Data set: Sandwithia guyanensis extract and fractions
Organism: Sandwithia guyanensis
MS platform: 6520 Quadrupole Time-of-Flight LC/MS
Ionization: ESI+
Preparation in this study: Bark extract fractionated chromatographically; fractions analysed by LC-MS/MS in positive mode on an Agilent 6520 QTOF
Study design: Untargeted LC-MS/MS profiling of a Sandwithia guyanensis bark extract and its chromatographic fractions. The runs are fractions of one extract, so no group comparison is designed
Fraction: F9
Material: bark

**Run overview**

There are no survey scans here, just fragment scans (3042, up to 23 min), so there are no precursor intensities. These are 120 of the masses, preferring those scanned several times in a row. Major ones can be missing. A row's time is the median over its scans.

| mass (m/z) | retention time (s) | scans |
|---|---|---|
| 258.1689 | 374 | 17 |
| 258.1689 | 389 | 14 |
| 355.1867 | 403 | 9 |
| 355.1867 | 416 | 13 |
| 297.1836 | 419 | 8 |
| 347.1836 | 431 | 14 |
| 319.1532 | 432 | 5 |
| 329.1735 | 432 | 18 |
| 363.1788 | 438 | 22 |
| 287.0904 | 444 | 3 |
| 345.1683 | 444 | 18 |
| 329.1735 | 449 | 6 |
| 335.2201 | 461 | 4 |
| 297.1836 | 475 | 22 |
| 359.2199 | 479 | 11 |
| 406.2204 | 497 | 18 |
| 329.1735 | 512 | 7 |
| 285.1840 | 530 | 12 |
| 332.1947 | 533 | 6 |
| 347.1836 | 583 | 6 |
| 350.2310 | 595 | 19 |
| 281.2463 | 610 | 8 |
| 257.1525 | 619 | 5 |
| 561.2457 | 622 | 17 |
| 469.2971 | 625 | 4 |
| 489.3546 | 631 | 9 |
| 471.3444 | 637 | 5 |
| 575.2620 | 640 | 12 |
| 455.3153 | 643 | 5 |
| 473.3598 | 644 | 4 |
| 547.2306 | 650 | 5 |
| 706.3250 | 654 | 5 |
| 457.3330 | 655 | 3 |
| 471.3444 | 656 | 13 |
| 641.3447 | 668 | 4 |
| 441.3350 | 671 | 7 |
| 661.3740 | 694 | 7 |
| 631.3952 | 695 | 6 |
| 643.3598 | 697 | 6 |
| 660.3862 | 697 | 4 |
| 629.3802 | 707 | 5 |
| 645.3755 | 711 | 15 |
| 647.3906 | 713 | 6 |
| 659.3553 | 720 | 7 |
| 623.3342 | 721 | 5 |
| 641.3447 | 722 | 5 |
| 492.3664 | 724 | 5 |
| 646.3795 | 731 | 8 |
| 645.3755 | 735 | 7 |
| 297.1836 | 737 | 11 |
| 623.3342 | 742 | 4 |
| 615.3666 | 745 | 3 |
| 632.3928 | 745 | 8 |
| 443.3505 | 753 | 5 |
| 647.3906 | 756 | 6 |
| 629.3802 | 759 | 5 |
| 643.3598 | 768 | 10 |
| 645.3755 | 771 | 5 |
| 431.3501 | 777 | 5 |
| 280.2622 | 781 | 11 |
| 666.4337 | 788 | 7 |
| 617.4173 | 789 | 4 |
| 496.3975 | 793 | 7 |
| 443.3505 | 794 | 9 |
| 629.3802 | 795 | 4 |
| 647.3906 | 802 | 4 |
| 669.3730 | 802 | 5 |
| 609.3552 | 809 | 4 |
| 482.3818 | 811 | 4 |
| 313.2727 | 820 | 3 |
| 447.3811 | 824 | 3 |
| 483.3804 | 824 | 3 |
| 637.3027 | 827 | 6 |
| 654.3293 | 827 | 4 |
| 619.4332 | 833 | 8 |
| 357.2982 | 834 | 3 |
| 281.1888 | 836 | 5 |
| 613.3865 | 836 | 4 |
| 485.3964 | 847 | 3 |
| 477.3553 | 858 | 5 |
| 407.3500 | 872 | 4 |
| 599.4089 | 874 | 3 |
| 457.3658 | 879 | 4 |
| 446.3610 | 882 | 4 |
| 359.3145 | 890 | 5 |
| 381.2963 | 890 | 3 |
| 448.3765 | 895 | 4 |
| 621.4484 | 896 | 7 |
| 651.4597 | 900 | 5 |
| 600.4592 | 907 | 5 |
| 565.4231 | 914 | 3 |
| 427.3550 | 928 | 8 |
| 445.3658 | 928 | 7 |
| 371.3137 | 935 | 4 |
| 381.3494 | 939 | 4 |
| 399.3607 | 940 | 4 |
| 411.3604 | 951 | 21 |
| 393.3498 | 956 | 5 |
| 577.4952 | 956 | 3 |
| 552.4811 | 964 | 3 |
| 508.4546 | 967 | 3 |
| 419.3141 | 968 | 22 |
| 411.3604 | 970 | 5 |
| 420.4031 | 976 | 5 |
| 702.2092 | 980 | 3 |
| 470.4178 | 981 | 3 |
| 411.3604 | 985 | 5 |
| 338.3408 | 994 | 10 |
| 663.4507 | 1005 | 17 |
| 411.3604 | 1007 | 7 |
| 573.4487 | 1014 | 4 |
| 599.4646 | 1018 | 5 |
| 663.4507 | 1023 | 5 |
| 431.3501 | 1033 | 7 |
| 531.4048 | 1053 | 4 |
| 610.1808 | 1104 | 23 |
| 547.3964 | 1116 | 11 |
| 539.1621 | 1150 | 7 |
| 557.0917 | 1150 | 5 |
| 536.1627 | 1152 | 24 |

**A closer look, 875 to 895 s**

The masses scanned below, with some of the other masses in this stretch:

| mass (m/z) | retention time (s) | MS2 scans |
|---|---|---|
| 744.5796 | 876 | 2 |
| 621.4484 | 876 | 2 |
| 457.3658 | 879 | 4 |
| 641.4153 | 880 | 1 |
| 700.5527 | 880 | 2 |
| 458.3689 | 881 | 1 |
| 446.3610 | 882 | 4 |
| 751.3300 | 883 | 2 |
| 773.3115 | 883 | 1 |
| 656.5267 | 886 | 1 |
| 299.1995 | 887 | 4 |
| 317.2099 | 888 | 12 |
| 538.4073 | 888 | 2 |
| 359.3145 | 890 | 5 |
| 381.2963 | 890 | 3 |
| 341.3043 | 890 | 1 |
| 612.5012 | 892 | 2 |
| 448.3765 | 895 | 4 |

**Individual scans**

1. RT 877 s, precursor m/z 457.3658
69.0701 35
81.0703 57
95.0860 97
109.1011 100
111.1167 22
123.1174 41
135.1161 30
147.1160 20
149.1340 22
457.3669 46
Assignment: Likely formula C30H48O3 ([M+H]+, ion C30H49O3+). Confidence 0.83.
Peak assignments: 457.3669 precursor; 147.1160 C11H15+; 135.1161 C10H15+; 123.1174 C9H15+; 111.1167 C8H15+; 109.1011 C8H13+; 95.0860 C7H11+; 81.0703 C6H9+; 69.0701 C5H9+

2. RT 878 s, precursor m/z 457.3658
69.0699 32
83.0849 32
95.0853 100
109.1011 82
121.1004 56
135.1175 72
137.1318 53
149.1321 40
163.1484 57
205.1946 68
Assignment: Likely formula C30H48O3 ([M+H]+, ion C30H49O3+). Confidence 0.92.
Peak assignments: 205.1946 C15H25+; 163.1484 C12H19+; 149.1321 C11H17+; 137.1318 C10H17+; 135.1175 C10H15+; 121.1004 C9H13+; 109.1011 C8H13+; 95.0853 C7H11+; 83.0849 C6H11+; 69.0699 C5H9+

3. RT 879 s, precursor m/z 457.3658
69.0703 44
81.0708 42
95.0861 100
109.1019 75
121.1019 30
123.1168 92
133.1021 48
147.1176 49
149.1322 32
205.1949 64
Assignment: Likely formula C30H48O3 ([M+H]+, ion C30H49O3+). Confidence 0.83.
Chance of each structure for C30H48O3 [M+H]+: Alpha-Boswellic acid, CC1(C)CCC2(C)CCC3(C)C(=CCC4C5(C)CCC(O)C(C)(C(=O)O)C5CCC43C)C2C1, p=0.15; CC1C(O)=CC(=O)C2C1(C)CC(O)C1C2(C)CCC2(C)C3CC(C)(C)CCC3(C)CCC12C, p=0.06; Beta-Boswellic acid, CC1CCC2(C)CCC3(C)C(=CCC4C5(C)CCC(O)C(C)(C(=O)O)C5CCC43C)C2C1C, p=0.06; none of these, p=0.73
Peak assignments: 205.1949 C15H25+; 149.1322 C11H17+; 147.1176 C11H15+; 133.1021 C10H13+; 123.1168 C9H15+; 121.1019 C9H13+; 109.1019 C8H13+; 95.0861 C7H11+; 81.0708 C6H9+; 69.0703 C5H9+

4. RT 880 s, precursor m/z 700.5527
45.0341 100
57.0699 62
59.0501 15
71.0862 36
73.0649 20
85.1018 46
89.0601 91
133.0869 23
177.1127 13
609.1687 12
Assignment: Ion formula probably C36H78NO11+. This scan alone may not settle the call. Confidence 0.72.
Chance of each structure for C36H74O11 [M+NH4]+: CCCCCCCCCCCCCCCCOCCOCCOCCOCCOCCOCCOCCOCCOCCOCCO, p=0.28; CCCCCCCCOCCOCCOCCOCCOCCOCCOCCOCCOCCOCCOCCCCCCCC, p=0.06; none of these, p=0.66
Peak assignments: 177.1127 C8H17O4+; 133.0869 C6H13O3+; 89.0601 C4H9O2+; 85.1018 C6H13+; 73.0649 C4H9O+; 71.0862 C5H11+; 59.0501 C3H7O+; 57.0699 C4H9+; 45.0341 C2H5O+

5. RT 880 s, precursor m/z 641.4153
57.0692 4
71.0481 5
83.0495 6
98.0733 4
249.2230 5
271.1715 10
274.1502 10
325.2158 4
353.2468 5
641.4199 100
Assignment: Fragments with one fitting formula: 83.0495 C5H7O+, 57.0692 C4H9+.

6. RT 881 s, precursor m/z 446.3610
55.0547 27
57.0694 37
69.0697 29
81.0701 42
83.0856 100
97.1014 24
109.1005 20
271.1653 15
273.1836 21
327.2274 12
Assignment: Composition C28H48NO3+; not identified further. Confidence 0.95.
Peak assignments: 109.1005 C8H13+; 97.1014 C7H13+; 83.0856 C6H11+; 81.0701 C6H9+; 69.0697 C5H9+; 57.0694 C4H9+; 55.0547 C4H7+

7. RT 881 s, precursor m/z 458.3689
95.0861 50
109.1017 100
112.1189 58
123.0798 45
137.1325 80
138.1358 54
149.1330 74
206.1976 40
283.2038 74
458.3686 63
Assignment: Composition C30H49O3+; not identified further. What was isolated is the M+1 isotope of that ion.

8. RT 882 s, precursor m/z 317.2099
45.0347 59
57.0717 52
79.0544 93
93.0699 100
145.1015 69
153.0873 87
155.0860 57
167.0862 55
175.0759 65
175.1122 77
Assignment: Composition C20H29O3+; not identified further. Confidence 0.98.
Chance of each structure for C20H28O3 [M+H]+: 5,6-epoxyretinoate, CC(C=CC12OC1(C)CCCC2(C)C)=CC=CC(C)=CC(=O)O, p=0.09; hydroxyretinoate, CC(C=CC1=C(C)C(O)CCC1(C)C)=CC=CC(C)=CC(=O)O, p=0.04; Cinerin i, CC=CCC1=C(C)C(OC(=O)C2C(C=C(C)C)C2(C)C)CC1=O, p=0.03; none of these, p=0.84
Peak assignments: 175.1122 C12H15O+; 175.0759 C11H11O2+; 167.0862 C13H11+; 155.0860 C12H11+; 145.1015 C11H13+; 93.0699 C7H9+; 79.0544 C6H7+

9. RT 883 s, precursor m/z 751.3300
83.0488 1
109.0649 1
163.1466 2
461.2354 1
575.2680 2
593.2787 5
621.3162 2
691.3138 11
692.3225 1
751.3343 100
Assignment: Precursor loses C2H4O2 to 691.3138. Fragments with one fitting formula: 109.0649 C7H9O+.

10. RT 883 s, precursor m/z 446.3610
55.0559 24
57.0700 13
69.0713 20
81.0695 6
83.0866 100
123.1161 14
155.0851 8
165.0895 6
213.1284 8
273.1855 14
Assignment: Ion formula probably C28H48NO3+. Confidence 0.87.
Peak assignments: 273.1855 C18H25O2+; 213.1284 C15H17O+; 155.0851 C12H11+; 123.1161 C9H15+; 83.0866 C6H11+; 81.0695 C6H9+; 57.0700 C4H9+

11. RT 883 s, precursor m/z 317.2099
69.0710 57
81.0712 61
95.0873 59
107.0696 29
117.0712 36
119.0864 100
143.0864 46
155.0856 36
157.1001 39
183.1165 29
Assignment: Composition C20H29O3+; not identified further.

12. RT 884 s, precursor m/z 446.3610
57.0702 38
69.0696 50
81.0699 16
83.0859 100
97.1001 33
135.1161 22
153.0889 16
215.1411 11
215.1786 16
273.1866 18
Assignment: Composition C28H48NO3+; not identified further. Confidence 0.99.
Peak assignments: 215.1786 C16H23+; 135.1161 C10H15+; 83.0859 C6H11+; 81.0699 C6H9+; 69.0696 C5H9+; 57.0702 C4H9+

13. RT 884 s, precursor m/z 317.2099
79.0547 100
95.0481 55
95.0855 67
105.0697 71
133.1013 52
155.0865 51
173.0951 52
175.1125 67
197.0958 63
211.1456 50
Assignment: Likely formula C20H28O3 ([M+H]+, ion C20H29O3+). Confidence 0.77.
Peak assignments: 175.1125 C12H15O+; 155.0865 C12H11+; 133.1013 C10H13+; 105.0697 C8H9+; 95.0855 C7H11+; 79.0547 C6H7+

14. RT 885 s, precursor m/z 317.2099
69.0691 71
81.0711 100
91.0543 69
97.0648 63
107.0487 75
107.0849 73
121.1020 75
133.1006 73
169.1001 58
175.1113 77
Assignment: Likely formula C20H28O3 ([M+H]+, ion C20H29O3+). Confidence 0.86.
Chance of each structure for C20H28O3 [M+H]+: Gestronol, CC(=O)C1(O)CCC2C3CCC4=CC(=O)CCC4C3CCC21C, p=0.23; hydroxyretinoate, CC(C=CC1=C(C)C(O)CCC1(C)C)=CC=CC(C)=CC(=O)O, p=0.08; 5,6-epoxyretinoate, CC(C=CC12OC1(C)CCCC2(C)C)=CC=CC(C)=CC(=O)O, p=0.07; none of these, p=0.62
Peak assignments: 175.1113 C12H15O+; 133.1006 C10H13+; 121.1020 C9H13+; 107.0849 C8H11+; 107.0487 C7H7O+; 97.0648 C6H9O+; 91.0543 C7H7+; 69.0691 C5H9+

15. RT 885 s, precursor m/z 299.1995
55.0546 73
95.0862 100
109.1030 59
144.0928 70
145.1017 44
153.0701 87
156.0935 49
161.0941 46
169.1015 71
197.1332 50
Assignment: Composition C20H27O2+; not identified further. Confidence 0.98.
Peak assignments: 197.1332 C15H17+; 169.1015 C13H13+; 156.0935 C12H12+•; 153.0701 C12H9+; 145.1017 C11H13+; 144.0928 C11H12+•; 95.0862 C7H11+; 55.0546 C4H7+

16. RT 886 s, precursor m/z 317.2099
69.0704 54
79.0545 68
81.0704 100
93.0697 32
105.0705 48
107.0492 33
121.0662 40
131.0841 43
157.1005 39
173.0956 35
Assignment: Likely formula C20H28O3 ([M+H]+, ion C20H29O3+). Confidence 0.83.
Peak assignments: 173.0956 C12H13O+; 157.1005 C12H13+; 107.0492 C7H7O+; 105.0705 C8H9+; 93.0697 C7H9+; 81.0704 C6H9+; 79.0545 C6H7+; 69.0704 C5H9+

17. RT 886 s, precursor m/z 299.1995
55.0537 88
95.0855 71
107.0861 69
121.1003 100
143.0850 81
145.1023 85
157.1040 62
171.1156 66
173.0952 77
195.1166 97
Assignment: Ion formula probably C20H27O2+. Confidence 0.86.
Peak assignments: 195.1166 C15H15+; 173.0952 C12H13O+; 143.0850 C11H11+; 121.1003 C9H13+; 107.0861 C8H11+; 95.0855 C7H11+; 55.0537 C4H7+

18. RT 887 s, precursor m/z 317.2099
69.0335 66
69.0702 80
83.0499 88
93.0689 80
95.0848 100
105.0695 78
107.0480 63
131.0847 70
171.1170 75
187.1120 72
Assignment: Composition C20H29O3+; not identified further. Confidence 1.00.
Chance of each structure for C20H28O3 [M+H]+: Gestronol, CC(=O)C1(O)CCC2C3CCC4=CC(=O)CCC4C3CCC21C, p=0.23; 5,6-epoxyretinoate, CC(C=CC12OC1(C)CCCC2(C)C)=CC=CC(C)=CC(=O)O, p=0.05; none of these, p=0.72
Peak assignments: 187.1120 C13H15O+; 171.1170 C13H15+; 131.0847 C10H11+; 105.0695 C8H9+; 95.0848 C7H11+; 93.0689 C7H9+; 83.0499 C5H7O+; 69.0702 C5H9+; 69.0335 C4H5O+

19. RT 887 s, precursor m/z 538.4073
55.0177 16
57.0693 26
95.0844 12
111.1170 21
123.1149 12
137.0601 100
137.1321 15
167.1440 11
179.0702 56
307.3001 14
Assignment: Ion formula probably C31H56NO6+. Confidence 0.80.
Peak assignments: 307.3001 C21H39O+; 179.0702 C10H11O3+; 167.1440 C11H19O+; 137.1321 C10H17+; 137.0601 C8H9O2+; 111.1170 C8H15+; 57.0693 C4H9+; 55.0177 C3H3O+

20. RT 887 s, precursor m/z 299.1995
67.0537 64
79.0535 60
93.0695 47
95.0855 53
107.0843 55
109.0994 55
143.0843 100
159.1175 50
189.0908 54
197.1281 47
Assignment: Composition C20H27O2+; not identified further. Confidence 0.99.
Peak assignments: 189.0908 C12H13O2+; 159.1175 C12H15+; 95.0855 C7H11+; 93.0695 C7H9+; 79.0535 C6H7+; 67.0537 C5H7+

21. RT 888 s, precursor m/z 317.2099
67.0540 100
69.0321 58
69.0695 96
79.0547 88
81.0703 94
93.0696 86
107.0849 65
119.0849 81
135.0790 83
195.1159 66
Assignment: Composition C20H29O3+; not identified further. Confidence 1.00.
Chance of each structure: hydroxyretinoate, CC(C=CC1=C(C)C(O)CCC1(C)C)=CC=CC(C)=CC(=O)O as [M+H]+, p=0.06; 5,6-epoxyretinoate, CC(C=CC12OC1(C)CCCC2(C)C)=CC=CC(C)=CC(=O)O as [M+H]+, p=0.05; PGI2, CCCCCC(O)C=CC1C(O)CC2OC(=CCCCC(=O)O)CC21 as [M+H-2H2O]+, p=0.04; Spongia-13(16),14-dien-19-oic acid, CC1(C(=O)O)CCCC2(C)C1CCC1(C)c3cocc3CCC12 as [M+H]+, p=0.04; none of these, p=0.81
Peak assignments: 119.0849 C9H11+; 107.0849 C8H11+; 93.0696 C7H9+; 81.0703 C6H9+; 79.0547 C6H7+; 69.0695 C5H9+; 67.0540 C5H7+

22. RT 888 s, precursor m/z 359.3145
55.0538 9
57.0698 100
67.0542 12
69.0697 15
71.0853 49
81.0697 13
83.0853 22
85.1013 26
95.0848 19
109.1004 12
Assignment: [M+H]+ of MG 18:0, C21H42O4; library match, given at the level the spectrum supports.
Peak assignments: 109.1004 C8H13+; 95.0848 C7H11+; 85.1013 C6H13+; 83.0853 C6H11+; 81.0697 C6H9+; 71.0853 C5H11+; 69.0697 C5H9+; 67.0542 C5H7+; 57.0698 C4H9+; 55.0538 C4H7+

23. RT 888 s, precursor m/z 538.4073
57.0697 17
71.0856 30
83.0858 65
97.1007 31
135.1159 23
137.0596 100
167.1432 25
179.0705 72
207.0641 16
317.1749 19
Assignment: Ion formula probably C31H56NO6+. Confidence 0.61.
Peak assignments: 179.0705 C10H11O3+; 167.1432 C11H19O+; 137.0596 C8H9O2+; 135.1159 C10H15+; 97.1007 C7H13+; 83.0858 C6H11+; 71.0856 C5H11+; 57.0697 C4H9+

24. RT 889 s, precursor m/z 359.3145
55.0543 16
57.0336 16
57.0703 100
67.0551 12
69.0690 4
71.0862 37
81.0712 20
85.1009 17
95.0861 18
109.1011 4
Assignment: Likely formula C21H42O4 ([M+H]+, ion C21H43O4+). Confidence 0.96.
Peak assignments: 109.1011 C8H13+; 95.0861 C7H11+; 85.1009 C6H13+; 71.0862 C5H11+; 69.0690 C5H9+; 67.0551 C5H7+; 57.0703 C4H9+; 57.0336 C3H5O+; 55.0543 C4H7+

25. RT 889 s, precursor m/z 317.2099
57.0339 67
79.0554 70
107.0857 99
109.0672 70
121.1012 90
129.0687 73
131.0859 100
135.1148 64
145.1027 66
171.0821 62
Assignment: Composition C20H29O3+; not identified further. Confidence 1.00.
Peak assignments: 131.0859 C10H11+; 121.1012 C9H13+; 107.0857 C8H11+; 57.0339 C3H5O+

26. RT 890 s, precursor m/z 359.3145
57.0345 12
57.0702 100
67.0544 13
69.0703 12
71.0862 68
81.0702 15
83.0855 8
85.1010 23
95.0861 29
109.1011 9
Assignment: [M+H]+ of MG 18:0, C21H42O4; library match, given at the level the spectrum supports.
Peak assignments: 109.1011 C8H13+; 95.0861 C7H11+; 85.1010 C6H13+; 83.0855 C6H11+; 81.0702 C6H9+; 71.0862 C5H11+; 69.0703 C5H9+; 67.0544 C5H7+; 57.0702 C4H9+; 57.0345 C3H5O+

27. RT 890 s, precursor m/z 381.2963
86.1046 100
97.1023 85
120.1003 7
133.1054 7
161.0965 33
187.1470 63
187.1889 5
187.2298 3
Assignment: Appears at about the same time as scan 22, and the two masses fit one molecule, C21H42O4, as [M+H]+ there and [M+Na]+ here. So this ion is probably C21H42NaO4+.

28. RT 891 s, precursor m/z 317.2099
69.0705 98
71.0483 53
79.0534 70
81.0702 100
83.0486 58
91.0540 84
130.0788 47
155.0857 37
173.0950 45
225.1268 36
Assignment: Composition C20H29O3+; not identified further. Confidence 0.99.
Chance of each structure for C20H28O3 [M+H]+: hydroxyretinoate, CC(C=CC1=C(C)C(O)CCC1(C)C)=CC=CC(C)=CC(=O)O, p=0.06; 15-deoxy-PGJ2, CCCCCC=CC=C1C(=O)C=CC1CC=CCCCC(=O)O, p=0.04; none of these, p=0.90
Peak assignments: 155.0857 C12H11+; 91.0540 C7H7+; 83.0486 C5H7O+; 81.0702 C6H9+; 79.0534 C6H7+; 71.0483 C4H7O+; 69.0705 C5H9+

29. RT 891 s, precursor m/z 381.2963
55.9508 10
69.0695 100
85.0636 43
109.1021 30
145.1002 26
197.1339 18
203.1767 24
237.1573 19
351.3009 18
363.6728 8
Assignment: Elutes with scan 22, and the two masses fit one molecule, C21H42O4, as [M+H]+ there and [M+Na]+ here. Likely the lipid MG 18:0 (C21H42O4, [M+Na]+). This ion alone may not settle the call. Confidence 0.89.
Peak assignments: 109.1021 C8H13+; 69.0695 C5H9+

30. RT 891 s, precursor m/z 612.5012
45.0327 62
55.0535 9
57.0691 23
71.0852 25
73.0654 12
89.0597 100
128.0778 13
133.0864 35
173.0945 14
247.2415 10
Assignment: Likely formula C32H66O9 ([M+NH4]+, ion C32H70NO9+). Confidence 0.74.
Chance of each structure for C32H66O9 [M+NH4]+: CCCCCCCCCCCCCCCCOCCOCCOCCOCCOCCOCCOCCOCCO, p=0.39; none of these, p=0.61
Peak assignments: 247.2415 C18H31+; 73.0654 C4H9O+; 71.0852 C5H11+; 57.0691 C4H9+; 55.0535 C4H7+; 45.0327 C2H5O+

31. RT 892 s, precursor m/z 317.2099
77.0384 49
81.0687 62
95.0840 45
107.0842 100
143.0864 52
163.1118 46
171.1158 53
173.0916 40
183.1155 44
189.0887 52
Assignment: Likely formula C20H28O3 ([M+H]+, ion C20H29O3+).

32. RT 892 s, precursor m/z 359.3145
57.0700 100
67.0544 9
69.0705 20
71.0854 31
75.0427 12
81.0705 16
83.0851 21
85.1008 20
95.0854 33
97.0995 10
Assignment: [M+H]+ of MG 18:0, C21H42O4; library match, given at the level the spectrum supports. Branching and the place of the chain on the backbone are not determined.
Peak assignments: 95.0854 C7H11+; 85.1008 C6H13+; 83.0851 C6H11+; 81.0705 C6H9+; 71.0854 C5H11+; 69.0705 C5H9+; 67.0544 C5H7+; 57.0700 C4H9+

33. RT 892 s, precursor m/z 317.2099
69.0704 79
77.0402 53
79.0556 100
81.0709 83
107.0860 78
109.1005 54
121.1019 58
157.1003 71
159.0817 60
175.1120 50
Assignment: Likely formula C20H28O3 ([M+H]+, ion C20H29O3+). Confidence 0.75.
Peak assignments: 175.1120 C12H15O+; 157.1003 C12H13+; 121.1019 C9H13+; 109.1005 C8H13+; 107.0860 C8H11+; 69.0704 C5H9+

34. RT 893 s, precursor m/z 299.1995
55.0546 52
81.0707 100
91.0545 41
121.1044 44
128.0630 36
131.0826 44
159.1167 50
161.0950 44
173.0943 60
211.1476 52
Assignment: Composition C20H27O2+; not identified further.

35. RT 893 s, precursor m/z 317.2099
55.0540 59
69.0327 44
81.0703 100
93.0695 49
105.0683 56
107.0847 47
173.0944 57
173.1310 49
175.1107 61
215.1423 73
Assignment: Likely formula C20H28O3 ([M+H]+, ion C20H29O3+). Confidence 0.78.
Chance of each structure for C20H28O3 [M+H]+: hydroxyretinoate, CC(C=CC1=C(C)C(O)CCC1(C)C)=CC=CC(C)=CC(=O)O, p=0.31; none of these, p=0.69
Peak assignments: 215.1423 C15H19O+; 107.0847 C8H11+; 93.0695 C7H9+; 81.0703 C6H9+; 69.0327 C4H5O+; 55.0540 C4H7+

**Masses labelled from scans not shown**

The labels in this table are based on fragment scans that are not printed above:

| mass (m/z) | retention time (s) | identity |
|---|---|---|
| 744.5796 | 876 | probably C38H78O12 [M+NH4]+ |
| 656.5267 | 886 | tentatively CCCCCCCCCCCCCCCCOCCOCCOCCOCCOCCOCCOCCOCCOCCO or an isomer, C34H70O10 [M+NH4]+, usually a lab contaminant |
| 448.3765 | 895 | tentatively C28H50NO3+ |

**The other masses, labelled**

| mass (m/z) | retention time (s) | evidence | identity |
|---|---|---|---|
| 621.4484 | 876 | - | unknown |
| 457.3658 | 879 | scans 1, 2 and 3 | probably C30H48O3 [M+H]+ |
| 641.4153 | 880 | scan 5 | unknown |
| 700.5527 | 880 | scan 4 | tentatively C36H78NO11+ |
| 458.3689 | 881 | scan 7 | perhaps an isotope peak of C30H49O3+ |
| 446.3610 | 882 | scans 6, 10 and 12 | C28H48NO3+ |
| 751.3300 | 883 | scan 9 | unknown |
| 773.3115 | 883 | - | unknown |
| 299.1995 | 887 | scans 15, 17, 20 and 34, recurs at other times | C20H27O2+ (perhaps background, or a peak's tail) |
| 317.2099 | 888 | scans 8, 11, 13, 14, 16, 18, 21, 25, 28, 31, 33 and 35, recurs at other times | probably C20H28O3 [M+H]+ (perhaps background, or a peak's tail) |
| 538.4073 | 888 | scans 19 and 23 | tentatively C31H56NO6+ |
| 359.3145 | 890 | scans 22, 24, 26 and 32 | putatively MG 18:0, C21H42O4 [M+H]+ |
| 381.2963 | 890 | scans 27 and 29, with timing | probably [M+Na]+ of the molecule that gives 359.3145 (putatively MG 18:0) |
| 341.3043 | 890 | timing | probably [M+H-H2O]+ of the molecule that gives 359.3145 (putatively MG 18:0) |
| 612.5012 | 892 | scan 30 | probably C32H66O9 [M+NH4]+ |

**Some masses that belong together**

- At 890 s, 3 masses probably come from one molecule, putatively MG 18:0 (C21H42O4): 359.3145 [M+H]+, 381.2963 [M+Na]+ and 341.3043 [M+H-H2O]+.